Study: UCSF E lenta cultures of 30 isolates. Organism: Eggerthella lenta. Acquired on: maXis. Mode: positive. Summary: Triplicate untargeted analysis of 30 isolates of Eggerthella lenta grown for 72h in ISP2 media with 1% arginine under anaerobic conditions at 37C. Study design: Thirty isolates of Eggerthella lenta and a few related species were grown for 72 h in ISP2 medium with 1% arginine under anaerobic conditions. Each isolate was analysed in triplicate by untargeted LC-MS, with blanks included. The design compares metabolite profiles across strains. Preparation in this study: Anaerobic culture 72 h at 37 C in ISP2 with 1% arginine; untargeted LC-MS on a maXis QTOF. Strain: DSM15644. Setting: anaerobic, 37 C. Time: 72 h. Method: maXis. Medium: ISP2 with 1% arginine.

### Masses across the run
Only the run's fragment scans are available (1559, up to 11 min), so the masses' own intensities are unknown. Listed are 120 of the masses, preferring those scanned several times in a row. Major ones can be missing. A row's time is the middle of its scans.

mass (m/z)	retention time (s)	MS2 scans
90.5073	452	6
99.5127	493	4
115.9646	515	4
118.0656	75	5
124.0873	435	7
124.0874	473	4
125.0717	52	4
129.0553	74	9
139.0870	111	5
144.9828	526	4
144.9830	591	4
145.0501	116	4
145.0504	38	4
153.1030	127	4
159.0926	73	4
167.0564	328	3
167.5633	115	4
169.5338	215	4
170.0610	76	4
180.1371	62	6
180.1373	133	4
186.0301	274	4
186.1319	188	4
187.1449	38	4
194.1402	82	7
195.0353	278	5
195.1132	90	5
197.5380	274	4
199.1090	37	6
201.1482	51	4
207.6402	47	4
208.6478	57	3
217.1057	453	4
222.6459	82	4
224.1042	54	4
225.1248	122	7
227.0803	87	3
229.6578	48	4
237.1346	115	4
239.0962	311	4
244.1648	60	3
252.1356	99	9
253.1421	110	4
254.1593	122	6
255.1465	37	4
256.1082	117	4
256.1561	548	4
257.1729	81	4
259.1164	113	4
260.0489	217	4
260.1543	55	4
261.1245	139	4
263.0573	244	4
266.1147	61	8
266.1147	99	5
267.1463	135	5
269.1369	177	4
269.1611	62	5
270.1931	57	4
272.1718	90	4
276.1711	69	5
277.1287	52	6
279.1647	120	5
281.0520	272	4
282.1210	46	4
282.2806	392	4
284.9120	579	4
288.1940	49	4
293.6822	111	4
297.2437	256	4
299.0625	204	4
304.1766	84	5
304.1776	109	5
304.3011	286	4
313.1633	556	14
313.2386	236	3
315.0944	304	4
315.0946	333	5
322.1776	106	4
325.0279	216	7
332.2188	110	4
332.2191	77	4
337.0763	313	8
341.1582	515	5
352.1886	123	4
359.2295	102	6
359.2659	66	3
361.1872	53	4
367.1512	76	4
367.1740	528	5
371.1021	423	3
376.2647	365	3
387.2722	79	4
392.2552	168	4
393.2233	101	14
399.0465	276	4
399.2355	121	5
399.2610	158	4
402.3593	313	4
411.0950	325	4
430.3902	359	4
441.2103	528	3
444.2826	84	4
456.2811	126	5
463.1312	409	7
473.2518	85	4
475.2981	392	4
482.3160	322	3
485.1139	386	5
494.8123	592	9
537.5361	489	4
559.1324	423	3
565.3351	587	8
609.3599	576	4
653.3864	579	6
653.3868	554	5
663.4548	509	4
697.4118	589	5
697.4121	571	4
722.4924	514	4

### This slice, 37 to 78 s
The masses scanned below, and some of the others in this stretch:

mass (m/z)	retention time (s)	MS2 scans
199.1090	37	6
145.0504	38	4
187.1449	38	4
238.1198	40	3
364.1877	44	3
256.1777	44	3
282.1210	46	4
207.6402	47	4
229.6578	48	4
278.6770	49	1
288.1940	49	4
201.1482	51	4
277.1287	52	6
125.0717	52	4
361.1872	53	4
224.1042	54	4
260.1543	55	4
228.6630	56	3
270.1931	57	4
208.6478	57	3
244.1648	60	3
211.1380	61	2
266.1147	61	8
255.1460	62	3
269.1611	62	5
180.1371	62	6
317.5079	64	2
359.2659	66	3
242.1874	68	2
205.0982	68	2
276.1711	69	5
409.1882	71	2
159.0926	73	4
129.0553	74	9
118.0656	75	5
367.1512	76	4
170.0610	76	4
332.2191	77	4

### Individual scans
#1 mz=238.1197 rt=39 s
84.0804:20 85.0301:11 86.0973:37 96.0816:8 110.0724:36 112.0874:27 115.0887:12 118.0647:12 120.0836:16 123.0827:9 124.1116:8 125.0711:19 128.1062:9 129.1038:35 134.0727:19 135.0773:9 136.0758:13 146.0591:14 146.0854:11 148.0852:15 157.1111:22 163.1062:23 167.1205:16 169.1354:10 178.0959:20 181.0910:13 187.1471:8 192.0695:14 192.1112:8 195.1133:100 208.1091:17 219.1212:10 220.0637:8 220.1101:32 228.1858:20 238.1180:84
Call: Neutral losses: H2O to 220.1101, CH2O to 208.1091, HNCO to 195.1133. Small ions: 124.1116 C8H14N+, 118.0647 C8H8N+, 96.0816 C6H10N+, 86.0973 C5H12N+, 84.0804 C5H10N+. Possible markers: 86.0973 (leucine or isoleucine immonium), 84.0804 (lysine or pipecolate immonium). Candidate ion formulas, none certain: C11H16N3O3+, score 0.48.

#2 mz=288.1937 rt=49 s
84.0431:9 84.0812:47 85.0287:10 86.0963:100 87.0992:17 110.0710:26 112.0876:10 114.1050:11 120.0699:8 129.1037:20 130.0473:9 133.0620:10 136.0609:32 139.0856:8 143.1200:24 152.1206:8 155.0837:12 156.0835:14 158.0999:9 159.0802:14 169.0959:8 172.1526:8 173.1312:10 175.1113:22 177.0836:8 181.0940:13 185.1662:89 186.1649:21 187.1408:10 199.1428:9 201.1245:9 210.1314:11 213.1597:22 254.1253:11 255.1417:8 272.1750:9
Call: Ion formula probably C13H26N3O4+. Confidence 0.73.
Fragment ions:
- 213.1597 C11H21N2O2+ loss of C2H5NO2
- 201.1245 C9H17N2O3+ loss of C4H9NO
- 185.1662 C10H21N2O+
- 175.1113 C12H15O+
- 159.0802 C11H11O+
- 136.0609 C4H10NO4+
- 133.0620 C4H9N2O3+
- 112.0876 C5H10N3+
- 110.0710 C5H8N3+
- 86.0963 C5H12N+
- 85.0287 C4H5O2+
- 84.0812 C5H10N+

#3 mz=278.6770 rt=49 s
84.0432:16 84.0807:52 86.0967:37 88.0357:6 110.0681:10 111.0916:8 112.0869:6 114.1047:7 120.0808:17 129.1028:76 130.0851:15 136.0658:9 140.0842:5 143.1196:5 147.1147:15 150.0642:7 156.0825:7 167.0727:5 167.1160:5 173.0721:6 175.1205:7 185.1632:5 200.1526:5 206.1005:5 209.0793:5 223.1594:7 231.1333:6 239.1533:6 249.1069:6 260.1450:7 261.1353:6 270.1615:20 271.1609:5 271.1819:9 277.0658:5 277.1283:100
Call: No annotation.

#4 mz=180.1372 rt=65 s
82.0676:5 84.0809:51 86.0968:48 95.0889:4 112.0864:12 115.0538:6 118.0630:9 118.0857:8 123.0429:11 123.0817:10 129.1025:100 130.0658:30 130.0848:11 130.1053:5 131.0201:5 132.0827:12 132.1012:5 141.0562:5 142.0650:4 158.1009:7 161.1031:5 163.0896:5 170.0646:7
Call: Small ions: 112.0864 C5H10N3+, 86.0968 C5H12N+, 84.0809 C5H10N+. Possible markers: 86.0968 (leucine or isoleucine immonium), 84.0809 (lysine or pipecolate immonium).

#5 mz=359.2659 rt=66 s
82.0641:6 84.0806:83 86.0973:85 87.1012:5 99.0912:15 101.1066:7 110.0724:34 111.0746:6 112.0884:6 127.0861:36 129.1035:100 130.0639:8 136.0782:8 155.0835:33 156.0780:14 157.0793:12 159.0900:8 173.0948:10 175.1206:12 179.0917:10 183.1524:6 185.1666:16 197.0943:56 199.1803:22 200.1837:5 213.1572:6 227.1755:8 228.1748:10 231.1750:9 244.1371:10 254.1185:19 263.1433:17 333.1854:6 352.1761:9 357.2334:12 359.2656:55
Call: Ion C17H35N4O4+, likely [M+H]+ of C17H34N4O4; structure open. Confidence 0.75.
Fragment ions:
- 359.2656 C17H35N4O4+ precursor
- 228.1748 C16H22N+
- 227.1755 C12H23N2O2+
- 199.1803 C11H23N2O+
- 156.0780 C6H10N3O2+
- 129.1035 C6H13N2O+
- 127.0861 C6H11N2O+
- 110.0724 C5H8N3+
- 101.1066 C5H13N2+
- 99.0912 C5H11N2+
- 86.0973 C5H12N+
- 84.0806 C5H10N+

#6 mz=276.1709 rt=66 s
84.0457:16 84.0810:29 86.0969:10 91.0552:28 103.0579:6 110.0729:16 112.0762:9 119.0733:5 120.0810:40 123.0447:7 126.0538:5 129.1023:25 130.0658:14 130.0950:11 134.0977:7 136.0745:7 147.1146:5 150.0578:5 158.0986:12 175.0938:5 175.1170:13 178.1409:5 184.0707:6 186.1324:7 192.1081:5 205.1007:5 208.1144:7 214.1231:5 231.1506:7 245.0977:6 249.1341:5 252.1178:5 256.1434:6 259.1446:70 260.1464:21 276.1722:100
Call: Ion C15H22N3O2+, likely [M+H]+ of C15H21N3O2; structure open. Confidence 0.84.
Fragment ions:
- 276.1722 C15H22N3O2+ precursor
- 259.1446 C15H19N2O2+ loss of NH3
- 231.1506 C14H19N2O+ loss of CH3NO
- 214.1231 C14H16NO+ loss of CH6N2O
- 134.0977 C9H12N+
- 130.0658 C9H8N+
- 129.1023 C6H13N2O+
- 123.0447 C7H7O2+
- 120.0810 C8H10N+
- 112.0762 C6H10NO+
- 91.0552 C7H7+
- 86.0969 C5H12N+
- 84.0810 C5H10N+

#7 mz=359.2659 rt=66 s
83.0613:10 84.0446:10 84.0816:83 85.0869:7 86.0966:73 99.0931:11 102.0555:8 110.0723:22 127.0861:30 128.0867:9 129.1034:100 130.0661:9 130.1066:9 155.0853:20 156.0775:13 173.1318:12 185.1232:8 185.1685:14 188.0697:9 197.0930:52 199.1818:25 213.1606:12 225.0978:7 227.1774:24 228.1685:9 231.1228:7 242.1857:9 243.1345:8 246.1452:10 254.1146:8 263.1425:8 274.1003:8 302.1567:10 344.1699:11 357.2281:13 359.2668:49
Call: Ion C17H35N4O4+, likely [M+H]+ of C17H34N4O4; structure open. Confidence 0.75.
Fragment ions:
- 359.2668 C17H35N4O4+ precursor
- 246.1452 C10H20N3O4+
- 243.1345 C11H19N2O4+
- 242.1857 C12H24N3O2+
- 213.1606 C11H21N2O2+
- 199.1818 C11H23N2O+
- 197.0930 C9H13N2O3+
- 173.1318 C13H17+
- 156.0775 C6H10N3O2+
- 155.0853 C12H11+
- 130.0661 C9H8N+
- 129.1034 C6H13N2O+
- 127.0861 C6H11N2O+
- 110.0723 C5H8N3+
- 102.0555 C4H8NO2+
- 86.0966 C5H12N+
- 84.0816 C5H10N+
- 84.0446 C4H6NO+
- 83.0613 C4H7N2+

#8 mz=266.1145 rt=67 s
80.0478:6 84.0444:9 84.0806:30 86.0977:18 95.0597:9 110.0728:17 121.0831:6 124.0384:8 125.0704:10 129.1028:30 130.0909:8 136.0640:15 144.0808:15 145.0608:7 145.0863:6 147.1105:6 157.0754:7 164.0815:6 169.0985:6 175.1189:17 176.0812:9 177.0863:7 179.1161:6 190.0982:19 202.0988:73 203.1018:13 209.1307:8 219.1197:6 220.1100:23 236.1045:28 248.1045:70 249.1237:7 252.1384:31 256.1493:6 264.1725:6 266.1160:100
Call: Ion C12H16N3O4+, likely [M+H]+ of C12H15N3O4; structure open. Confidence 0.82.
Fragment ions:
- 266.1160 C12H16N3O4+ precursor
- 248.1045 C12H14N3O3+ loss of H2O
- 236.1045 C11H14N3O3+ loss of CH2O
- 202.0988 C11H12N3O+ loss of CH2O2 + H2O
- 190.0982 C10H12N3O+ loss of C2H4O3
- 177.0863 C6H13N2O4+ loss of C6H3N
- 176.0812 C9H10N3O+ loss of C3H6O3
- 169.0985 C8H13N2O2+ loss of C4H3NO2
- 164.0815 C8H10N3O+
- 157.0754 C10H9N2+
- 145.0608 C5H9N2O3+
- 144.0808 C10H10N+
- 136.0640 C7H8N2O+•
- 129.1028 C6H13N2O+
- 125.0704 C6H9N2O+
- 95.0597 C5H7N2+
- 84.0806 C5H10N+
- 84.0444 C4H6NO+

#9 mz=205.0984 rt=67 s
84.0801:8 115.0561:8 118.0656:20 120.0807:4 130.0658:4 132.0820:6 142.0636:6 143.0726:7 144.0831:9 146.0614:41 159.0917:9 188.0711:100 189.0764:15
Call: [M+H]+ of C11H12N2O2, probably Tryptophan, NC(Cc1c[nH]c2ccccc12)C(=O)O. Confidence 0.81. Likely class: Indoles and derivatives.
Chance of each structure for C11H12N2O2 [M+H]+:
- Tryptophan, NC(Cc1c[nH]c2ccccc12)C(=O)O 0.81
- none of these 0.19
Fragment ions:
- 188.0711 C11H10NO2+ loss of NH3
- 159.0917 C10H11N2+ tryptophan immonium
- 132.0820 C9H10N+ loss of C2H3NO2
- 130.0658 C9H8N+ indolylmethyl (quinolinium)
- 120.0807 C8H10N+ loss of C3H3NO2
- 118.0656 C8H8N+ loss of C3H5NO2
- 84.0801 C5H10N+

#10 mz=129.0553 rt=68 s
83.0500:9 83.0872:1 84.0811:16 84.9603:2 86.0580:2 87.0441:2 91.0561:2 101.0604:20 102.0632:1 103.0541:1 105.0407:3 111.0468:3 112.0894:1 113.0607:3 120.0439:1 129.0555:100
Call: Neutral losses: CO to 101.0604, CH2O2 to 83.0500. Small ions: 113.0607 C6H9O2+, 101.0604 C5H9O2+, 87.0441 C4H7O2+, 83.0500 C5H7O+.

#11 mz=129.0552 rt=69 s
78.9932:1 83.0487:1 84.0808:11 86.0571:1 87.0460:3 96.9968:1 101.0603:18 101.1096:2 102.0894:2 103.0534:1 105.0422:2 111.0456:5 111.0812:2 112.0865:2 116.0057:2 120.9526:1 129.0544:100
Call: Neutral losses: H2O to 111.0456, CO to 101.0603. Small ions: 101.0603 C5H9O2+.

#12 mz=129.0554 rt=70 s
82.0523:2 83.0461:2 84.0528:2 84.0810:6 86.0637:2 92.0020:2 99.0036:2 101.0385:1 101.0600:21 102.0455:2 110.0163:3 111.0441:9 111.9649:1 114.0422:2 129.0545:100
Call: Neutral losses: H2O to 111.0441, HCN to 102.0455, CO to 101.0600. Small ions: 101.0385 C8H5+.

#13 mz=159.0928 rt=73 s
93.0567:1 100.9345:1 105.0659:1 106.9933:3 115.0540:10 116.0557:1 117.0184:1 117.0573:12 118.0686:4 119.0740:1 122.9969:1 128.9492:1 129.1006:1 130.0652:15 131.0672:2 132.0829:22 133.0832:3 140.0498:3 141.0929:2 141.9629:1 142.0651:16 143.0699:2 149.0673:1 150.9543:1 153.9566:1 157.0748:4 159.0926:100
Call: The ion is C10H11N2+. This scan alone may not settle the call. Confidence 0.98.
Chance of each structure:
- 1,2,3,4-tetrahydropyrrolo[2,3-b]indole, c1ccc2c3c([nH]c2c1)NCC3 as [M+H]+ 0.17
- 2-amino-1-(1H-indol-3-yl)ethanol, NCC(O)c1c[nH]c2ccccc12 as [M+H-H2O]+ 0.03
- none of these 0.80
Fragment ions:
- 159.0926 C10H11N2+ precursor
- 142.0651 C10H8N+ loss of NH3
- 130.0652 C9H8N+ loss of CH3N
- 117.0573 C8H7N+•
- 115.0540 C9H7+ loss of CH4N2

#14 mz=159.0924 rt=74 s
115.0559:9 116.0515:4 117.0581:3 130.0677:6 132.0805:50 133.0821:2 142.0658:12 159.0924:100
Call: The ion is C10H11N2+. This scan alone may not settle the call. Confidence 0.98.
Chance of each structure:
- 1,2,3,4-tetrahydropyrrolo[2,3-b]indole, c1ccc2c3c([nH]c2c1)NCC3 as [M+H]+ 0.17
- 2-amino-1-(1H-indol-3-yl)ethanol, NCC(O)c1c[nH]c2ccccc12 as [M+H-H2O]+ 0.03
- none of these 0.80
Fragment ions:
- 159.0924 C10H11N2+ precursor
- 142.0658 C10H8N+ loss of NH3
- 132.0805 C9H10N+ loss of HCN

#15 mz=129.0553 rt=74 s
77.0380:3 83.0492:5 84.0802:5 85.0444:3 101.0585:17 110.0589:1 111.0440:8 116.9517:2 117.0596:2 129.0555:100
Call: Neutral losses: H2O to 111.0440, CH2O2 to 83.0492. Small ions: 77.0380 C6H5+.

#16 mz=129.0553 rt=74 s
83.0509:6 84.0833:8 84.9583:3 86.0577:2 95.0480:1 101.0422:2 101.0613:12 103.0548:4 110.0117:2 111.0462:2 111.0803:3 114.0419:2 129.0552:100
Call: The ion is C6H9O3+. This scan alone may not settle the call.

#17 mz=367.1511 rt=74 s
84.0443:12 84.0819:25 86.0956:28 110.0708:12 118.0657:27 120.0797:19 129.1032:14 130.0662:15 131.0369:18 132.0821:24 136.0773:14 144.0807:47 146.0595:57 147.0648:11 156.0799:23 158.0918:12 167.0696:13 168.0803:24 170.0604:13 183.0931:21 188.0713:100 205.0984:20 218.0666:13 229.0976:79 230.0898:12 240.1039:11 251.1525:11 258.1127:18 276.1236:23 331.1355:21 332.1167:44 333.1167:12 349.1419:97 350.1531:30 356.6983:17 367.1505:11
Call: Likely 1-beta-D-Glucopyranosyl-L-tryptophan, NC(Cc1cn(C2OC(CO)C(O)C(O)C2O)c2ccccc12)C(=O)O or a close isomer (C17H22N2O7, [M+H]+). Confidence 0.73.
Chance of each structure for C17H22N2O7 [M+H]+:
- 1-beta-D-Glucopyranosyl-L-tryptophan, NC(Cc1cn(C2OC(CO)C(O)C(O)C2O)c2ccccc12)C(=O)O 0.18
- Tryptophan 2-C-mannoside, NC(Cc1c(C2OC(CO)C(O)C(O)C2O)[nH]c2ccccc12)C(=O)O 0.11
- none of these 0.71
Fragment ions:
- 367.1505 C17H23N2O7+ precursor
- 349.1419 C17H21N2O6+ loss of H2O
- 276.1236 C15H18NO4+ loss of C2H5NO3
- 258.1127 C15H16NO3+
- 251.1525 C14H21NO3+•
- 230.0898 C9H14N2O5+•
- 229.0976 C13H13N2O2+
- 218.0666 C8H12NO6+
- 205.0984 C11H13N2O2+
- 188.0713 C11H10NO2+
- 183.0931 C12H11N2+
- 170.0604 C11H8NO+
- 168.0803 C12H10N+
- 167.0696 C9H11O3+
- 146.0595 C9H8NO+
- 144.0807 C10H10N+
- 131.0369 C8H5NO+•
- 130.0662 C9H8N+
- 129.1032 C6H13N2O+
- 118.0657 C8H8N+
- 86.0956 C5H12N+
- 84.0819 C5H10N+
- 84.0443 C4H6NO+

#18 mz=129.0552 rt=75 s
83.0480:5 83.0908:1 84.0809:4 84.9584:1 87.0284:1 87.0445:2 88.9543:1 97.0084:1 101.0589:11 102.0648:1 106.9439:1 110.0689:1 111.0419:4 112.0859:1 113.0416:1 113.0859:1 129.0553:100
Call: Neutral losses: C2H2O to 87.0445. Small ions: 87.0445 C4H7O2+.

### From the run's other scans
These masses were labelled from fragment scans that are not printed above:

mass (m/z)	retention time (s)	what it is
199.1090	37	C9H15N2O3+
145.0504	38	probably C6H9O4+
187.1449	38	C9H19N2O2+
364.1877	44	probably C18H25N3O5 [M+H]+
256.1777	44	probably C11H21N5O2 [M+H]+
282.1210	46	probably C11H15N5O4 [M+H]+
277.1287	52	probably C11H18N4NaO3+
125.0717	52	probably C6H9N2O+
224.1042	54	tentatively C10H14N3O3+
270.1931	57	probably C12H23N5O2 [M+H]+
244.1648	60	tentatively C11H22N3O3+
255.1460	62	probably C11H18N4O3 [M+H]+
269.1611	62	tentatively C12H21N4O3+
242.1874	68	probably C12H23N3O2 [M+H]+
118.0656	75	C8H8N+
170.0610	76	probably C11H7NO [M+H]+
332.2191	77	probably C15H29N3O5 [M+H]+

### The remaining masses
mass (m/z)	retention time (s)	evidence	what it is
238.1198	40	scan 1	no label
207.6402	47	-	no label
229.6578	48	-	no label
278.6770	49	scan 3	no label
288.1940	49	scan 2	tentatively C13H26N3O4+
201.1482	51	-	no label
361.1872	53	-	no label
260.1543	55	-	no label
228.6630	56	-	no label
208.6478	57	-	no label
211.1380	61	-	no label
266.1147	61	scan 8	probably C12H15N3O4 [M+H]+
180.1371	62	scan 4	no label
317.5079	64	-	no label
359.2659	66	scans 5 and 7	probably C17H34N4O4 [M+H]+
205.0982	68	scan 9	likely Tryptophan, C11H12N2O2 [M+H]+
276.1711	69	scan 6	probably C15H21N3O2 [M+H]+
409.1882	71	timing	probably [2M+H]+ of the molecule that gives 205.0982 (likely Tryptophan)
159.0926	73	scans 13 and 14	probably C10H11N2+
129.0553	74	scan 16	probably C6H9O3+
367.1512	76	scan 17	likely 1-beta-D-Glucopyranosyl-L-tryptophan or an isomer, C17H22N2O7 [M+H]+

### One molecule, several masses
- At 68 s, 2 masses probably come from one molecule, likely Tryptophan (C11H12N2O2): 205.0982 [M+H]+ and 409.1882 [2M+H]+.